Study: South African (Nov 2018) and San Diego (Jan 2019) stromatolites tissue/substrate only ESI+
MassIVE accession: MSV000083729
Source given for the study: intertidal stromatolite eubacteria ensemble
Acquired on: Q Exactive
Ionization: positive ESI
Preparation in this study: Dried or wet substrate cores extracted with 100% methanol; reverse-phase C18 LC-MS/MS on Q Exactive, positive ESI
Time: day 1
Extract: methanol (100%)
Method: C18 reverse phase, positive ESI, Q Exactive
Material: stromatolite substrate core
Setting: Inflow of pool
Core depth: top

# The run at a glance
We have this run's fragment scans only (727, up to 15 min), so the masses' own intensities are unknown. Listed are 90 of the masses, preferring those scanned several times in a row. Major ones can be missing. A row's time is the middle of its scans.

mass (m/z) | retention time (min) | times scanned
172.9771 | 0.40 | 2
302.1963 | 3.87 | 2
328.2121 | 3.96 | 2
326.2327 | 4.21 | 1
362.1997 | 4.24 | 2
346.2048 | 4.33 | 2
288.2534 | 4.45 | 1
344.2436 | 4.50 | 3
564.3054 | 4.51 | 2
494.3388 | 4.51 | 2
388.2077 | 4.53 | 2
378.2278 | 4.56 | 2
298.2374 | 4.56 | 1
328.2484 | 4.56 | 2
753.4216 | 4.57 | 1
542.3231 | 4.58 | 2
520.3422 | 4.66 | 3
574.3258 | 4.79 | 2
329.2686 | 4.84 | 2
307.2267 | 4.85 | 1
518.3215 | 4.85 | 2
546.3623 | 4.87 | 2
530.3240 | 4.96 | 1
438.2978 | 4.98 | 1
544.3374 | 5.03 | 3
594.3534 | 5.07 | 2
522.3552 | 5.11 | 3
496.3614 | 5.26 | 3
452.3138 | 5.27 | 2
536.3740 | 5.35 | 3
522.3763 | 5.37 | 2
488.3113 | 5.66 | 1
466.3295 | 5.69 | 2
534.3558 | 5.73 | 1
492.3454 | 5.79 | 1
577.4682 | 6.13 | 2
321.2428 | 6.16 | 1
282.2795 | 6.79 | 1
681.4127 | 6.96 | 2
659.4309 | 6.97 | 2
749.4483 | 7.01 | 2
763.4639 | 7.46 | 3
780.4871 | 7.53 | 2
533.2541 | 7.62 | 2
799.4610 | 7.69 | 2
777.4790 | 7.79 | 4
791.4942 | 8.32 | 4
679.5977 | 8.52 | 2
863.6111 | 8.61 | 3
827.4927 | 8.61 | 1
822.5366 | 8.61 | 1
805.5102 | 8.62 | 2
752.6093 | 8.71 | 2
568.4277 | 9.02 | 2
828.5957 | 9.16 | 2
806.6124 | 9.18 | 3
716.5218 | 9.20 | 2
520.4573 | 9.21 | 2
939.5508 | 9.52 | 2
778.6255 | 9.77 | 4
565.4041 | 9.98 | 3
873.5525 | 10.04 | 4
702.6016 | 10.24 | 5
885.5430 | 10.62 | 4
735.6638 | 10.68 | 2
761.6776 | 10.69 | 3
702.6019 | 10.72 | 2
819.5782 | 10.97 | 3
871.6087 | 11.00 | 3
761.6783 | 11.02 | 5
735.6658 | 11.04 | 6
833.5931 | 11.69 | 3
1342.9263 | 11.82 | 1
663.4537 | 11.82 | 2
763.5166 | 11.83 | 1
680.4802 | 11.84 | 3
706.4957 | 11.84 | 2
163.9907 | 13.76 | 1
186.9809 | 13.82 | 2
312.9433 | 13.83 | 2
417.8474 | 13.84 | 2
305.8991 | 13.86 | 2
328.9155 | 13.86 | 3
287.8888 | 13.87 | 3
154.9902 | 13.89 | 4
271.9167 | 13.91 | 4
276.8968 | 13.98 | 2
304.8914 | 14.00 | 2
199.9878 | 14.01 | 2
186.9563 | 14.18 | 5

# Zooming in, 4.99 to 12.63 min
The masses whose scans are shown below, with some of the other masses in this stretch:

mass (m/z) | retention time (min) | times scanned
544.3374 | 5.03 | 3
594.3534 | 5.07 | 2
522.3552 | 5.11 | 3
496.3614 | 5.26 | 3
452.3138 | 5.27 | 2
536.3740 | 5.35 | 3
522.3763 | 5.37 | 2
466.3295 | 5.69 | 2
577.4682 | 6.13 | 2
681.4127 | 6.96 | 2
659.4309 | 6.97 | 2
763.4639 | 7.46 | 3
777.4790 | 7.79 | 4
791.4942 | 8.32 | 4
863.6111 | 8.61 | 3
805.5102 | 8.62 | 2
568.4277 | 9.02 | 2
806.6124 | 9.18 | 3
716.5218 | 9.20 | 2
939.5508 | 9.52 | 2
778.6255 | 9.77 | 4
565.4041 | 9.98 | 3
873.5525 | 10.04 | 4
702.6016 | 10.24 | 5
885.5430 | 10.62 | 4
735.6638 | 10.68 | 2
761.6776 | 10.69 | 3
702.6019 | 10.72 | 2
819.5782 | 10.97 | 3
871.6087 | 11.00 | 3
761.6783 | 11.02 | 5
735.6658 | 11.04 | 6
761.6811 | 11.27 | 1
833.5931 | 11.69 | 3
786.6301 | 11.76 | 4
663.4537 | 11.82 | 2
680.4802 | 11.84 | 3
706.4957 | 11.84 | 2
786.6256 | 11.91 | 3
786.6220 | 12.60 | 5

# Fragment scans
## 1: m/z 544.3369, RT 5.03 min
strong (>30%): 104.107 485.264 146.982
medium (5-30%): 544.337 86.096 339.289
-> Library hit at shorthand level: LPC 18:1 | C26H52NO7P | [M+Na]+. Belongs to lysophosphatidylcholine.
Fragment ions:
- 86.096 C5H12N+
- 104.107 C5H14NO+
- 146.982 C2H5NaO4P+
- 339.289 C21H39O3+
- 485.264 C23H43NaO7P+ loss of C3H9N
- 544.337 C26H52NNaO7P+ precursor

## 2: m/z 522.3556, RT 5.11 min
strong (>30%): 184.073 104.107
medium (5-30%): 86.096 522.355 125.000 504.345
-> Lipid: LPC 18:1 (C26H52NO7P, [M+H]+).
Fragment ions:
- 86.096 C5H12N+
- 104.107 C5H14NO+
- 125.000 C2H6O4P+
- 184.073 C5H15NO4P+
- 504.345 C26H51NO6P+ loss of H2O
- 522.355 C26H53NO7P+ precursor

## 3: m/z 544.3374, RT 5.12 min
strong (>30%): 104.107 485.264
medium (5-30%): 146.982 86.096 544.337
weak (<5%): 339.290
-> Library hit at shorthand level: LPC 18:1 | C26H52NO7P | [M+Na]+.
Fragment ions:
- 86.096 C5H12N+
- 104.107 C5H14NO+
- 146.982 C2H5NaO4P+
- 339.290 C21H39O3+
- 485.264 C23H43NaO7P+ loss of C3H9N
- 544.337 C26H52NNaO7P+ precursor

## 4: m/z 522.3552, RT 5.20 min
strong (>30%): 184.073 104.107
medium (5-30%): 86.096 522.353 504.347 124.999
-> [M+H]+ of LPC 18:1, C26H52NO7P (rule-based lipid annotation).
Fragment ions:
- 86.096 C5H12N+
- 104.107 C5H14NO+
- 124.999 C2H6O4P+
- 184.073 C5H15NO4P+
- 522.353 C26H53NO7P+ precursor

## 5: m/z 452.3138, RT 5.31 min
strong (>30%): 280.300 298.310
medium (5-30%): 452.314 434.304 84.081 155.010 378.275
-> Level 3: C22H46NO6P | [M+H]+ | LPE O-17:1 or isomer.
Fragment ions:
- 84.081 C5H10N+
- 155.010 C3H8O5P+
- 280.300 C19H38N+
- 298.310 C19H40NO+
- 452.314 C22H47NO6P+ precursor

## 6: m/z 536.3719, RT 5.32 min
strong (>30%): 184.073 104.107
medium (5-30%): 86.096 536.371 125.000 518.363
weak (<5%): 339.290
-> [M+H]+ of LPC 19:1, C27H54NO7P (rule-based lipid annotation).
Fragment ions:
- 86.096 C5H12N+
- 104.107 C5H14NO+
- 125.000 C2H6O4P+
- 184.073 C5H15NO4P+
- 536.371 C27H55NO7P+ precursor

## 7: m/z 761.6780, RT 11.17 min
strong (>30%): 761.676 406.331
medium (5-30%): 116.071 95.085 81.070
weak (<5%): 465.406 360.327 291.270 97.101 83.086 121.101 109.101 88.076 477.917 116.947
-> Small ions: 116.071 C5H10NO2+, 97.101 C7H13+, 95.085 C7H11+, 83.086 C6H11+, 81.070 C6H9+.

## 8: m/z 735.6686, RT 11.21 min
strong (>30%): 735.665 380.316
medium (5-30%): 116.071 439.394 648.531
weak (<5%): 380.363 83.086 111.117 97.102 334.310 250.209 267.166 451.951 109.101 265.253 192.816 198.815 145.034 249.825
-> Small ions: 116.071 C5H10NO2+, 111.117 C8H15+, 97.102 C7H13+, 83.086 C6H11+.

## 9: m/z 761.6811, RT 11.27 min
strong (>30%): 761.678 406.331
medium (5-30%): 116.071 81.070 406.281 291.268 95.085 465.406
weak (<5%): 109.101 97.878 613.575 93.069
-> Small ions: 116.071 C5H10NO2+, 109.101 C8H13+, 95.085 C7H11+, 81.070 C6H9+.

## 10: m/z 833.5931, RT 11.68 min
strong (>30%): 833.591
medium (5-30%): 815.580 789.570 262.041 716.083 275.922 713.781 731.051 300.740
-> Best ion formula, uncertain: C52H81O8+.

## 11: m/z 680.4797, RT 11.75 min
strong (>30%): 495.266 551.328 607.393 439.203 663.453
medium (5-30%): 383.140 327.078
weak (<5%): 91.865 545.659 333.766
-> [M+NH4]+ of C42H63O4P, probably Tris(2,4-di-tert-butylphenyl)phosphate, CC(C)(C)c1ccc(OP(=O)(Oc2ccc(C(C)(C)C)cc2C(C)(C)C)Oc2ccc(C(C)(C)C)cc2C(C)(C)C)c(C(C)(C)C)c1.
Ranked candidates for C42H63O4P [M+NH4]+:
- Tris(2,4-di-tert-butylphenyl)phosphate, CC(C)(C)c1ccc(OP(=O)(Oc2ccc(C(C)(C)C)cc2C(C)(C)C)Oc2ccc(C(C)(C)C)cc2C(C)(C)C)c(C(C)(C)C)c1, p=0.84
- none of these, p=0.16
Fragment ions:
- 327.078 C18H16O4P+
- 383.140 C22H24O4P+
- 439.203 C26H32O4P+
- 495.266 C30H40O4P+
- 551.328 C34H48O4P+
- 607.393 C38H56O4P+ loss of C4H11N
- 663.453 C42H64O4P+ loss of NH3

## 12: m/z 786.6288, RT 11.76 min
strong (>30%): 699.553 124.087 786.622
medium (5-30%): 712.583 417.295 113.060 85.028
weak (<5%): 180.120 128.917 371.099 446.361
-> Small ions: 124.087 C6H10N3+, 113.060 C6H9O2+, 85.028 C4H5O2+.

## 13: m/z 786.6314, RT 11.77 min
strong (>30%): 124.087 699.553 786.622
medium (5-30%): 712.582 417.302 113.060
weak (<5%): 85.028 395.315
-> Small ions: 124.087 C6H10N3+, 113.060 C6H9O2+.

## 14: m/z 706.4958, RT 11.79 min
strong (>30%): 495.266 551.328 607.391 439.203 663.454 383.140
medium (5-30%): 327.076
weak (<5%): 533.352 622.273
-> Unknown.

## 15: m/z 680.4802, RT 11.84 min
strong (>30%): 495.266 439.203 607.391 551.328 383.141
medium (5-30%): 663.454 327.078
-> [M+NH4]+ of C42H63O4P, probably Tris(2,4-di-tert-butylphenyl)phosphate, CC(C)(C)c1ccc(OP(=O)(Oc2ccc(C(C)(C)C)cc2C(C)(C)C)Oc2ccc(C(C)(C)C)cc2C(C)(C)C)c(C(C)(C)C)c1. Class: Organic phosphoric acids and derivatives.
Ranked candidates for C42H63O4P [M+NH4]+:
- Tris(2,4-di-tert-butylphenyl)phosphate, CC(C)(C)c1ccc(OP(=O)(Oc2ccc(C(C)(C)C)cc2C(C)(C)C)Oc2ccc(C(C)(C)C)cc2C(C)(C)C)c(C(C)(C)C)c1, p=0.84
- none of these, p=0.16
Fragment ions:
- 327.078 C18H16O4P+
- 383.141 C22H24O4P+
- 439.203 C26H32O4P+
- 495.266 C30H40O4P+
- 551.328 C34H48O4P+
- 607.391 C38H56O4P+ loss of C4H11N
- 663.454 C42H64O4P+ loss of NH3

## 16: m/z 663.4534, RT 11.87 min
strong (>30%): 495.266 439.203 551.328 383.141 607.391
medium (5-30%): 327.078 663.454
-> Elutes with scan 11, and together they fit one molecule, C42H63O4P, as [M+NH4]+ there and [M+H]+ here. Tris(2,4-di-tert-butylphenyl)phosphate, C42H63O4P, [M+H]+, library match (level 2). SMILES CC(C)(C)c1ccc(OP(=O)(Oc2ccc(C(C)(C)C)cc2C(C)(C)C)Oc2ccc(C(C)(C)C)cc2C(C)(C)C)c(C(C)(C)C)c1.
Fragment ions:
- 383.141 C22H24O4P+
- 439.203 C26H32O4P+
- 495.266 C30H40O4P+
- 551.328 C34H48O4P+
- 607.391 C38H56O4P+ loss of C4H8
- 663.454 C42H64O4P+ precursor

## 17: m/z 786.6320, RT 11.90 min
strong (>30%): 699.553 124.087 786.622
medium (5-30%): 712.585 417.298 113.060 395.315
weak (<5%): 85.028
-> Small ions: 124.087 C6H10N3+, 113.060 C6H9O2+.

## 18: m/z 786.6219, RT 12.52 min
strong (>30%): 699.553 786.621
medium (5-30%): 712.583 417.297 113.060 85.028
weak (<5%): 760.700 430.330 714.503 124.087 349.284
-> Small ions: 113.060 C6H9O2+, 85.028 C4H5O2+.

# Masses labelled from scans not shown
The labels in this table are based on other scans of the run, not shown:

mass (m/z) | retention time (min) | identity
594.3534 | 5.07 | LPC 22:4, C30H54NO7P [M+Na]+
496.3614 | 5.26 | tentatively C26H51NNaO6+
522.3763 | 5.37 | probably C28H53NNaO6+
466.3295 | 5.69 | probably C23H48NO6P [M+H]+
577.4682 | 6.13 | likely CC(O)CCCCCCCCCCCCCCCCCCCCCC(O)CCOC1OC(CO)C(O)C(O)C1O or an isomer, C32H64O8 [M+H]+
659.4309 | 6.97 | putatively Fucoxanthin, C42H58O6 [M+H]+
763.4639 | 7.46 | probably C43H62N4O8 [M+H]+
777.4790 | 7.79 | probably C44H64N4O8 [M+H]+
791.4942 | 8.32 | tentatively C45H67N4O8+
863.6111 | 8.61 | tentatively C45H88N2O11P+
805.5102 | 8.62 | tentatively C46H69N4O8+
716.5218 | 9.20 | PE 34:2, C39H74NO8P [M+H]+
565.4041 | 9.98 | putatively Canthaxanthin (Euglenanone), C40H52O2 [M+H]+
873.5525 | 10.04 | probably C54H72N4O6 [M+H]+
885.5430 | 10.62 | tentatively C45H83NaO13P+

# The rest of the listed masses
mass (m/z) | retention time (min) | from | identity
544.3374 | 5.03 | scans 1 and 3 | putatively LPC 18:1, C26H52NO7P [M+Na]+
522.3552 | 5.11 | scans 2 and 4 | LPC 18:1, C26H52NO7P [M+H]+
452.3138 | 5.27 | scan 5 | tentatively LPE O-17:1 or an isomer, C22H46NO6P [M+H]+
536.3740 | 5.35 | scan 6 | LPC 19:1, C27H54NO7P [M+H]+
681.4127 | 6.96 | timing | probably [M+Na]+ of the molecule that gives 659.4309 (putatively Fucoxanthin)
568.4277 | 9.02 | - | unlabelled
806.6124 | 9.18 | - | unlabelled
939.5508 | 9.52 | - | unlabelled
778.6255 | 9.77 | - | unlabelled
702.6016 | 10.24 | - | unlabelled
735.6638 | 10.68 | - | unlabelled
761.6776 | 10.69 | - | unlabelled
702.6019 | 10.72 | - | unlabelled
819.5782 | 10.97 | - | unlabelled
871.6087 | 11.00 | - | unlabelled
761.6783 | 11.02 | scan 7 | unlabelled
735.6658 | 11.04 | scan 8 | unlabelled
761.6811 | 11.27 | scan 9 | unlabelled
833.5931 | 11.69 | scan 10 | tentatively C52H81O8+
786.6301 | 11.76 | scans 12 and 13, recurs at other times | unlabelled (perhaps background, or a peak's tail)
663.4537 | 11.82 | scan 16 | putatively Tris(2,4-di-tert-butylphenyl)phosphate, C42H63O4P [M+H]+, usually a lab contaminant
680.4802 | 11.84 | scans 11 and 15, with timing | probably [M+NH4]+ of the molecule that gives 663.4537 (putatively Tris(2,4-di-tert-butylphenyl)phosphate), usually a lab contaminant
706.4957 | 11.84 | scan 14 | unlabelled
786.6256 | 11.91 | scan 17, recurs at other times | unlabelled (perhaps background, or a peak's tail)
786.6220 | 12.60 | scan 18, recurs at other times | unlabelled (perhaps background, or a peak's tail)

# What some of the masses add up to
- At 6.97 min, 2 masses probably come from one molecule, putatively Fucoxanthin (C42H58O6): 659.4309 [M+H]+ and 681.4127 [M+Na]+.
- At 11.82 min, 2 masses probably come from one molecule, putatively Tris(2,4-di-tert-butylphenyl)phosphate (C42H63O4P), usually a lab contaminant: 663.4537 [M+H]+ and 680.4802 [M+NH4]+.